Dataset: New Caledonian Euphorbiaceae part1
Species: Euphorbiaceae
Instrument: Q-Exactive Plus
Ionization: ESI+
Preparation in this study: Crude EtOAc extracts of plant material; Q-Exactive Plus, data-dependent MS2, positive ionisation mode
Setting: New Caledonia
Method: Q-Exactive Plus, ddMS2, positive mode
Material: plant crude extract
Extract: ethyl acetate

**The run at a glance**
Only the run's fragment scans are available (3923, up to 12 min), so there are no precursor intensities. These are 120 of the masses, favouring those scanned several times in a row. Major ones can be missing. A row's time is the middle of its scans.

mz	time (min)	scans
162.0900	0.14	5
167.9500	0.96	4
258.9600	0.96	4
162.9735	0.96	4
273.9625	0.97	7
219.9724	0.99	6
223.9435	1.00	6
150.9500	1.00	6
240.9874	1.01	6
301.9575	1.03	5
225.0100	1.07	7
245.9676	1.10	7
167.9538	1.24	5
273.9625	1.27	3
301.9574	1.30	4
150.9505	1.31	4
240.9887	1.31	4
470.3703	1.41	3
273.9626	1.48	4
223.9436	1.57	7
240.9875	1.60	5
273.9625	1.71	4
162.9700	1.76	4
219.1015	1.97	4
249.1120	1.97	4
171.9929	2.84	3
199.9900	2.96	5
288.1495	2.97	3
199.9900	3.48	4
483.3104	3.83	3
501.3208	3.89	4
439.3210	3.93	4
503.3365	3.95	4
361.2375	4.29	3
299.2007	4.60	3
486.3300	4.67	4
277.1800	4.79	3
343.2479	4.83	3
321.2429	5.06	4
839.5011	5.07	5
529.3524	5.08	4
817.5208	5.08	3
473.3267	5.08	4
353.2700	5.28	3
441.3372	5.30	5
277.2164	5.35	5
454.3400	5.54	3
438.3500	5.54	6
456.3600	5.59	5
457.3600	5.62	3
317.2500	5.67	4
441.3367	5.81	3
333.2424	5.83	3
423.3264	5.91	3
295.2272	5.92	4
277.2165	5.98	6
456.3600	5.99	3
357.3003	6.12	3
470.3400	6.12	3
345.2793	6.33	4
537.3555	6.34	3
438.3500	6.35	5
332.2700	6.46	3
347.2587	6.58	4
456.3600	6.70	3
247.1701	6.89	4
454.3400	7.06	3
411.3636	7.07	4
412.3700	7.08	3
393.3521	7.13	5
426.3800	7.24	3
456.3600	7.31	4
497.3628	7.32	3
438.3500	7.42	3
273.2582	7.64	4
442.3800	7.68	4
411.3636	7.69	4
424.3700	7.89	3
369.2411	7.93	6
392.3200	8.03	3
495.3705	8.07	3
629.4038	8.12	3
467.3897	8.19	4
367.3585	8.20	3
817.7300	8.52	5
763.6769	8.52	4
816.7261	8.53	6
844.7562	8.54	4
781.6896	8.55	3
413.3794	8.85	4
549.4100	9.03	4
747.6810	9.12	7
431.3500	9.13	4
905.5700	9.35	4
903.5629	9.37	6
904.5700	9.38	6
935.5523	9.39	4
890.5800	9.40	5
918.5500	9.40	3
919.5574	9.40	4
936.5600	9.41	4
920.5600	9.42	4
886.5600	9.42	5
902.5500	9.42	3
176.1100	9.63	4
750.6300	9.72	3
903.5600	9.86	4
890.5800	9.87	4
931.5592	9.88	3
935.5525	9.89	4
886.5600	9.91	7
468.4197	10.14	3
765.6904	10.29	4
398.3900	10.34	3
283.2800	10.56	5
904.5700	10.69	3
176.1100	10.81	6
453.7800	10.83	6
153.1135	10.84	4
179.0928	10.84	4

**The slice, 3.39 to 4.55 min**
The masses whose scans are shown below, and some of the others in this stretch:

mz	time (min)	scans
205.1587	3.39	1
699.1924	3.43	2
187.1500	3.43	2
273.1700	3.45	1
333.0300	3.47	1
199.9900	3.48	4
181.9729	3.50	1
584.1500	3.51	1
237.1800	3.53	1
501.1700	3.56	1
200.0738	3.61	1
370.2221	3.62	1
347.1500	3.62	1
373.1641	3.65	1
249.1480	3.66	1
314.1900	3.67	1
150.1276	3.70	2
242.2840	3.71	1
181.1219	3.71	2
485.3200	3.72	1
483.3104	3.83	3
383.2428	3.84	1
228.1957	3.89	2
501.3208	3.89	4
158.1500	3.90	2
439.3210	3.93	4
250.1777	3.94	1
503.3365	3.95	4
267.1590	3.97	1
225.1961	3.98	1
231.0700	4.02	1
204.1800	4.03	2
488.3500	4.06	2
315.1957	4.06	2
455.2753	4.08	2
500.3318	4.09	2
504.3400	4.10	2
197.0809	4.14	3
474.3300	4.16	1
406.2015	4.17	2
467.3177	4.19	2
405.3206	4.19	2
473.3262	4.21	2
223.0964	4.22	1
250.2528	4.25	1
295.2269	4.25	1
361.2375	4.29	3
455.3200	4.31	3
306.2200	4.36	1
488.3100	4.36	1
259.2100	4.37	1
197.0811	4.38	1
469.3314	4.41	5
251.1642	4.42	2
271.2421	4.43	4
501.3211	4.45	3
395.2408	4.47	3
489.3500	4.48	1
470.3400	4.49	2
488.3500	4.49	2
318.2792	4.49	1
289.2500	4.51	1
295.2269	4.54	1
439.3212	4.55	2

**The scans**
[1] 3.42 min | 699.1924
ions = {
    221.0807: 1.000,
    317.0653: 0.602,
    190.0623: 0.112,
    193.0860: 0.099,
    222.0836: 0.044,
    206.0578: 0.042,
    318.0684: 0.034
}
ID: Formula: undetermined. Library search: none.

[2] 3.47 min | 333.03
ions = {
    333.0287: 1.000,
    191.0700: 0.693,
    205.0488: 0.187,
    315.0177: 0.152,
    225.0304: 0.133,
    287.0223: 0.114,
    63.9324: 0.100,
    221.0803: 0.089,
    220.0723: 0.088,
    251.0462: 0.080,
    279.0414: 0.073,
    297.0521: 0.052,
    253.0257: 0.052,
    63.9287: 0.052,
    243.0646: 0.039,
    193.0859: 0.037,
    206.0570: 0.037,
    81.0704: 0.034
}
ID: Assigned product ions: 205.0488 C11H9O4+, 191.0700 C11H11O3+. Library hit: 3-(3,3-dichloro-2-hydroxypropyl)-6,8-dimethoxyisochromen-1-one; C14H14Cl2O5; [M+H]+; COc1cc(OC)c2c(=O)oc(CC(O)C(Cl)Cl)cc2c1.

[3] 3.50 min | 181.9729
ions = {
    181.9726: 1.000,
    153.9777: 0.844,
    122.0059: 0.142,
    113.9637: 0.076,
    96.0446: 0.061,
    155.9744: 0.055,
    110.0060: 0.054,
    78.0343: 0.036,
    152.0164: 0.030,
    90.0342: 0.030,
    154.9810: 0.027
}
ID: Formula: undetermined. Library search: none.

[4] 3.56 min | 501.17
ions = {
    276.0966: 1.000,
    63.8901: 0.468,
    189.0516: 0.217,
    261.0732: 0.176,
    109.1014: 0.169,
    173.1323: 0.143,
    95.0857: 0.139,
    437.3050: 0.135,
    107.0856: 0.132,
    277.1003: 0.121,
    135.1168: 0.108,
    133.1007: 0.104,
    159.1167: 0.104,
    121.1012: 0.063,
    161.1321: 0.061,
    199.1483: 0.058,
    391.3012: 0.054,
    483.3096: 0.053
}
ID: Fragments with one fitting formula: 173.1323 C13H17+, 109.1014 C8H13+, 107.0856 C8H11+, 95.0857 C7H11+. Formula: undetermined. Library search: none.

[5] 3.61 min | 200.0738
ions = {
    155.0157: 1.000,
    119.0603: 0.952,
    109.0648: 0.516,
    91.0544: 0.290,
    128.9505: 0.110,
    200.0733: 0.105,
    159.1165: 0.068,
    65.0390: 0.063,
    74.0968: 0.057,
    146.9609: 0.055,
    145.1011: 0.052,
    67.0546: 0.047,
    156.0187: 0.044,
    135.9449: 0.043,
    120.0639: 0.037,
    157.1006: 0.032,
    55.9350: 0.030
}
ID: Neutral losses: C2H7N (dimethylamine or ethylamine) to 155.0157. Level 2: N-Ethyl-o-toluenesulfonamide | C9H13NO2S | [M+H]+ | CCNS(=O)(=O)c1ccccc1C

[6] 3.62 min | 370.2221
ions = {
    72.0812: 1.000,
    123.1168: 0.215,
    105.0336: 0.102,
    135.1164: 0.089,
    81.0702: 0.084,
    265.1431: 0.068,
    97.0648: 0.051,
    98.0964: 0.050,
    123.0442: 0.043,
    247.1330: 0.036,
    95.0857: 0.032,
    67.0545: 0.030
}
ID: Fragments with one fitting formula: 98.0964 C6H12N+, 81.0702 C6H9+, 72.0812 C4H10N+. Formula: undetermined. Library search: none.

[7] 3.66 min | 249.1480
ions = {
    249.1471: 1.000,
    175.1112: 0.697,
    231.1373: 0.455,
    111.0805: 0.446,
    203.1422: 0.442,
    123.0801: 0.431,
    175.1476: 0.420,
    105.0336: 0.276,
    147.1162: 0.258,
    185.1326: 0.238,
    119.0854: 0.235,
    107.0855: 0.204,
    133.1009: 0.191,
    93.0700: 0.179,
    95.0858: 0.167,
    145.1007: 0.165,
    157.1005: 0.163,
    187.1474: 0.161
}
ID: Tentative: 1,2-Dihydro-alpha-santonin (C15H20O3, [M+H]+), CC1=C2C3OC(=O)C(C)C3CCC2(C)CCC1=O, or a close isomer. The spectrum does not separate it from Damsin (C=C1C(=O)OC2C1CCC(C)C1CCC(=O)C12C).

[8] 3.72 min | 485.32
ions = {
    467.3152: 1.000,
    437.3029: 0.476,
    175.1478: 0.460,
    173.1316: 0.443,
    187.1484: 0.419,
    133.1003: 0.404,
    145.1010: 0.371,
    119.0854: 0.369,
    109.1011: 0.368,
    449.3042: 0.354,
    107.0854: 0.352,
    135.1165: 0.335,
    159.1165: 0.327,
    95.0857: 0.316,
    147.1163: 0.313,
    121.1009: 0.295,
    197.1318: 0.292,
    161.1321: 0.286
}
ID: Fragments with one fitting formula: 119.0854 C9H11+, 109.1011 C8H13+, 107.0854 C8H11+, 95.0857 C7H11+. Formula: undetermined. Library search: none.

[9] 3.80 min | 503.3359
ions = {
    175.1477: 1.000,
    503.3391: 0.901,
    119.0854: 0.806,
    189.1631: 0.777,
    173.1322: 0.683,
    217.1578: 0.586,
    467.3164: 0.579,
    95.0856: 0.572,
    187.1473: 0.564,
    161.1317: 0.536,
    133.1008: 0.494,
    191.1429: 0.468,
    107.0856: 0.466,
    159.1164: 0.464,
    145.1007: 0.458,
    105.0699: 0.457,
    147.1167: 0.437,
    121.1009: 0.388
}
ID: C30H46O6, [M+H]+: ilexgeninA or an isomer (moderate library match). CC1CCC2(C(=O)O)CCC3(C)C(=CCC4C5(C)CCC(O)C(C)(C(=O)O)C5CCC43C)C2C1(C)O

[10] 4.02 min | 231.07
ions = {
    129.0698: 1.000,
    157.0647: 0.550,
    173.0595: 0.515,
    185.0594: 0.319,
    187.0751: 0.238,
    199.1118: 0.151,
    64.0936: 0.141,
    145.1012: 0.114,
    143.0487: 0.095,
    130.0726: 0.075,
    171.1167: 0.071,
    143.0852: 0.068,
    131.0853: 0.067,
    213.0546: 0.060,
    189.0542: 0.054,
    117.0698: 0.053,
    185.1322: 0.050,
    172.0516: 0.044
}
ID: Fragments with one fitting formula: 129.0698 C10H9+, 117.0698 C9H9+. Formula: undetermined. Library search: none.

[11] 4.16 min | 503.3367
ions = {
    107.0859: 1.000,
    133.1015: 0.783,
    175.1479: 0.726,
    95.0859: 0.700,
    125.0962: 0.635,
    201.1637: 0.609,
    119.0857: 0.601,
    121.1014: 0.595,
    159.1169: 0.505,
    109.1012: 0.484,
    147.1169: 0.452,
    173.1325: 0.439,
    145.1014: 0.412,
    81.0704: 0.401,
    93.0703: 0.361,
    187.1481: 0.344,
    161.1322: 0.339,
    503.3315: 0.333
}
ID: Fragments: 175.1479 C13H19+, 107.0859 C8H11+, 95.0859 C7H11+. [M+H]+ of C30H46O6. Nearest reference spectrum ilexgeninA, CC1CCC2(C(=O)O)CCC3(C)C(=CCC4C5(C)CCC(O)C(C)(C(=O)O)C5CCC43C)C2C1(C)O; the fit is partial, so an isomer is as likely.

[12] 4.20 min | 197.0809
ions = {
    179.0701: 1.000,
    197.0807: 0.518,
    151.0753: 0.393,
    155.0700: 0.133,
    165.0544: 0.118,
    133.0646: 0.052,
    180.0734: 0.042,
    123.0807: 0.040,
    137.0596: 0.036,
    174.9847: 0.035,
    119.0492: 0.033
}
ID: Neutral losses: H2O (water) to 179.0701. Neutral formula C10H12O4 ([M+H]+); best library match Xanthoxylin, SMILES COc1cc(O)c(C(C)=O)c(OC)c1.

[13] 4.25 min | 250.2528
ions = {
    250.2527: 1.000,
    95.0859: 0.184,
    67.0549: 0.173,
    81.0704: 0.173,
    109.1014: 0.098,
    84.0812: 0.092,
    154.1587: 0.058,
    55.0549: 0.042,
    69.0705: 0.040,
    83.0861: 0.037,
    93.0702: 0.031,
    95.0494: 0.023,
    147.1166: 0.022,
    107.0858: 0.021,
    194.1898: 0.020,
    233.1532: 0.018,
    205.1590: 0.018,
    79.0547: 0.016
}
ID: Fragments with one fitting formula: 109.1014 C8H13+, 95.0859 C7H11+, 84.0812 C5H10N+, 81.0704 C6H9+, 67.0549 C5H7+. Commonly read as 84.0812 (lysine or pipecolate immonium), though other structures fit. Formula: undetermined. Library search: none.

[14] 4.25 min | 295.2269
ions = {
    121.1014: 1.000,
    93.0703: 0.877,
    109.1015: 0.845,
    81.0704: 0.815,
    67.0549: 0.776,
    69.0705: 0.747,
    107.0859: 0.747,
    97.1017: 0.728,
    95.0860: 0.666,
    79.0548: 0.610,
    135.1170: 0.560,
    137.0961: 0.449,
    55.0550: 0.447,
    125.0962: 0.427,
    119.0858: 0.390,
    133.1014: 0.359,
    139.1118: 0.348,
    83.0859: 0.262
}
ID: Level 3: C18H30O3 | [M+H]+ | FA 18:3;O or isomer.

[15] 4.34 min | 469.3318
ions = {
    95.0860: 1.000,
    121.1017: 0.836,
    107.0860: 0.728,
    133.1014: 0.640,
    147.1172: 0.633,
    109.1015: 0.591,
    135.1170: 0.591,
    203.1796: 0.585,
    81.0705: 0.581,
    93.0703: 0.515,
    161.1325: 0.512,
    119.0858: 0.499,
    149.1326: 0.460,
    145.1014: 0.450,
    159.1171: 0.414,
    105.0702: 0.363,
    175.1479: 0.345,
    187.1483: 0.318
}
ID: Level 3: C30H44O4 | [M+H]+ | CC1(C(=O)O)CCC2(C)CCC3(C)C(=C2C1)CC(=O)C1C2(C)CCC(=O)C(C)(C)C2CCC13C or isomer

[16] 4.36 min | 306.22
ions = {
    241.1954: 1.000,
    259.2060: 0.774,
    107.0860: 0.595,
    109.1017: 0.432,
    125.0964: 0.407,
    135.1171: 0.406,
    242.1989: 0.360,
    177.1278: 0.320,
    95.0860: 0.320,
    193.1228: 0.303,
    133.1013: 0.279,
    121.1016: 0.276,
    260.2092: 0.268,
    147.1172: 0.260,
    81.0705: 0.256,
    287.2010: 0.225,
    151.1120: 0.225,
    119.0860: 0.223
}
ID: Fragments with one fitting formula: 119.0860 C9H11+, 109.1017 C8H13+, 107.0860 C8H11+, 95.0860 C7H11+, 81.0705 C6H9+. Formula: undetermined. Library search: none.

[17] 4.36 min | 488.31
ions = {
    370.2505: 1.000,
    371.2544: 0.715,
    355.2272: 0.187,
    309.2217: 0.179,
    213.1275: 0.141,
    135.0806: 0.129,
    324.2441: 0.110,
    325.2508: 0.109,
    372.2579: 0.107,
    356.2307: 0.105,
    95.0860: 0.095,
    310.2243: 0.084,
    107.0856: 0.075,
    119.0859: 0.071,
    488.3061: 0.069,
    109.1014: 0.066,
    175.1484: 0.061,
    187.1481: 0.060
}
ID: Fragments with one fitting formula: 135.0806 C9H11O+, 119.0859 C9H11+, 109.1014 C8H13+, 107.0856 C8H11+, 95.0860 C7H11+. Formula: undetermined. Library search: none.

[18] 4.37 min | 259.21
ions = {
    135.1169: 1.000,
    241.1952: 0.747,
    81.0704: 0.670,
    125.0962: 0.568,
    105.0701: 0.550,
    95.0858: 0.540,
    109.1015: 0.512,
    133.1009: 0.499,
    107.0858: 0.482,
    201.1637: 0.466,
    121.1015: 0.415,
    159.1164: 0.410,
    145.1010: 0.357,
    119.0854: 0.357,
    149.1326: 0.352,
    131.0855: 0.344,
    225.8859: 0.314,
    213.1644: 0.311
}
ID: Formula: undetermined. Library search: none.

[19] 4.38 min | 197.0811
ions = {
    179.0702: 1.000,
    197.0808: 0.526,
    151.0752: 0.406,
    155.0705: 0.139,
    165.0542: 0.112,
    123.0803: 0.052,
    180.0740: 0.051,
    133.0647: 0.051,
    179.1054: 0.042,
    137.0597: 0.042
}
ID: Neutral formula C10H12O4 ([M+H]+); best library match Xanthoxylin, SMILES COc1cc(O)c(C(C)=O)c(OC)c1.

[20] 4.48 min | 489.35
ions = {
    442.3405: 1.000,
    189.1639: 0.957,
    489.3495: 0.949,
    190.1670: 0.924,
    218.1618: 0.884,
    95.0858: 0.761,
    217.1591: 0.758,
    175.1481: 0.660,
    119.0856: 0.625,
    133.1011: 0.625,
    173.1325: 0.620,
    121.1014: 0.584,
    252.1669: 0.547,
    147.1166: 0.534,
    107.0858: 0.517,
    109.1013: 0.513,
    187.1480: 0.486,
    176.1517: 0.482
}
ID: Fragments with one fitting formula: 173.1325 C13H17+, 119.0856 C9H11+, 109.1013 C8H13+, 107.0858 C8H11+, 95.0858 C7H11+. Formula: undetermined. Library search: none.

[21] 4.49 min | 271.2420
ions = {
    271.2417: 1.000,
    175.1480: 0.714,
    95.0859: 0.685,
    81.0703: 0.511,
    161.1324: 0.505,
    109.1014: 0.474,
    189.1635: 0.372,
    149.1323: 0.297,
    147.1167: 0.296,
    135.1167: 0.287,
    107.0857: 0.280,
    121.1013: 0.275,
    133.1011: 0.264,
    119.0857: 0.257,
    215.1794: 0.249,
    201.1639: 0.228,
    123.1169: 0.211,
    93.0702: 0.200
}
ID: Fragments with one fitting formula: 119.0857 C9H11+, 109.1014 C8H13+, 107.0857 C8H11+, 95.0859 C7H11+, 81.0703 C6H9+. Formula: undetermined. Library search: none.

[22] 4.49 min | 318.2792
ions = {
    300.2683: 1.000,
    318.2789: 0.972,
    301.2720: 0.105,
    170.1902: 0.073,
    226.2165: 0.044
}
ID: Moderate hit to Preussin, CCCCCCCCCC1CC(O)C(Cc2ccccc2)N1C; C21H35NO as [M+H]+. The formula is firmer than the structure.

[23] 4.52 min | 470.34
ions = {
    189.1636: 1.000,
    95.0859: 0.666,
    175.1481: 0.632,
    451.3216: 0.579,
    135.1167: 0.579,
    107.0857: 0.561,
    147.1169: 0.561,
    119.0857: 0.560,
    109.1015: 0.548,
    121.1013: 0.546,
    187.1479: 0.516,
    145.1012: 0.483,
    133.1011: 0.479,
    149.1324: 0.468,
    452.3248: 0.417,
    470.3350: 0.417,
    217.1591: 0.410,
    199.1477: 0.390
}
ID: Fragments with one fitting formula: 119.0857 C9H11+, 109.1015 C8H13+, 107.0857 C8H11+, 95.0859 C7H11+. Formula: undetermined. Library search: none.

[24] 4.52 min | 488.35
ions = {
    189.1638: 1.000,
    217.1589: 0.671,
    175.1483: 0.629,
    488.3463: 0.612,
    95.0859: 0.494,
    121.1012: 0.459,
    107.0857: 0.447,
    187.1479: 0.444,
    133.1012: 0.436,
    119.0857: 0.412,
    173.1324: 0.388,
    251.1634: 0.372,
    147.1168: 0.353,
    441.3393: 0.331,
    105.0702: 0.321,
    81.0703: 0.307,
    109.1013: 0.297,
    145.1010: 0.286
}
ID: Fragments with one fitting formula: 173.1324 C13H17+, 119.0857 C9H11+, 107.0857 C8H11+, 105.0702 C8H9+, 95.0859 C7H11+. Formula: undetermined. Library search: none.

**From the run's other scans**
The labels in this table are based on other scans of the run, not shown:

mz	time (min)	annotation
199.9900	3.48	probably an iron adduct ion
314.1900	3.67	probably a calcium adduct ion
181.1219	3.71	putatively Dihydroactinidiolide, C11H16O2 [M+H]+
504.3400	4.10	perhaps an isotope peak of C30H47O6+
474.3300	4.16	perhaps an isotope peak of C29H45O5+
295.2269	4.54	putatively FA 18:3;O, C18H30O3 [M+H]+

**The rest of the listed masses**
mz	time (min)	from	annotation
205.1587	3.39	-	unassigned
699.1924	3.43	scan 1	unassigned
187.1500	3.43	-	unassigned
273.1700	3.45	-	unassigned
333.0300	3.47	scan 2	putatively 3-(3,3-dichloro-2-hydroxypropyl)-6,8-dimethoxyisochromen-1-one, C14H14Cl2O5 [M+H]+
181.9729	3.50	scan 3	unassigned
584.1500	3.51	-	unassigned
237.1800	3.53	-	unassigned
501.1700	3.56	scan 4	unassigned
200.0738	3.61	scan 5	putatively N-Ethyl-o-toluenesulfonamide, C9H13NO2S [M+H]+, usually a lab contaminant
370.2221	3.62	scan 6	unassigned
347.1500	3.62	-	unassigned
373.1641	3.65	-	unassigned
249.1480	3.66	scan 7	tentatively 1,2-Dihydro-alpha-santonin or an isomer, C15H20O3 [M+H]+
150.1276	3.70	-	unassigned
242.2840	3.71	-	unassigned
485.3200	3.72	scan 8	unassigned
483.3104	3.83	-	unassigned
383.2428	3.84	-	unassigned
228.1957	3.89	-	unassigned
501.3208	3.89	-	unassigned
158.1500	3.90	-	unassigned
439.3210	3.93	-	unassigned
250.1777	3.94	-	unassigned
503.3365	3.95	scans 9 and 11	tentatively ilexgeninA or an isomer, C30H46O6 [M+H]+
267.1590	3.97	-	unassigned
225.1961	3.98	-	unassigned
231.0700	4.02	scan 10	unassigned
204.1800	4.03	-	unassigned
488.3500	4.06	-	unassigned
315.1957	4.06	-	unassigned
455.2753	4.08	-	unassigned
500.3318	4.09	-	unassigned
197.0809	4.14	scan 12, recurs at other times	putatively Xanthoxylin, C10H12O4 [M+H]+ (perhaps background, or a peak's tail)
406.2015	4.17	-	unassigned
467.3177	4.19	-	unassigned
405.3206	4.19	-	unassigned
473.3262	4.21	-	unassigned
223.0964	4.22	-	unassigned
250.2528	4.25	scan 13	unassigned
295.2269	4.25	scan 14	tentatively FA 18:3;O or an isomer, C18H30O3 [M+H]+
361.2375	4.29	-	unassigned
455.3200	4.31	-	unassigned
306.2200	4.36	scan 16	unassigned
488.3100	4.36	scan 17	unassigned
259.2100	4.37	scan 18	unassigned
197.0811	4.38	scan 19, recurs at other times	putatively Xanthoxylin, C10H12O4 [M+H]+ (perhaps background, or a peak's tail)
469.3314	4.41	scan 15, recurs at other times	tentatively CC1(C(=O)O)CCC2(C)CCC3(C)C(=C2C1)CC(=O)C1C2(C)CCC(=O)C(C)(C)C2CCC13C or an isomer, C30H44O4 [M+H]+ (perhaps background, or a peak's tail)
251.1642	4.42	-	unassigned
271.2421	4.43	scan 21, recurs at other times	unassigned (perhaps background, or a peak's tail)
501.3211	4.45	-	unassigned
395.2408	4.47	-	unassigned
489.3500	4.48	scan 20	unassigned
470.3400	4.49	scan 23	unassigned
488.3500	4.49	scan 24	unassigned
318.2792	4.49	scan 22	tentatively Preussin or an isomer, C21H35NO [M+H]+
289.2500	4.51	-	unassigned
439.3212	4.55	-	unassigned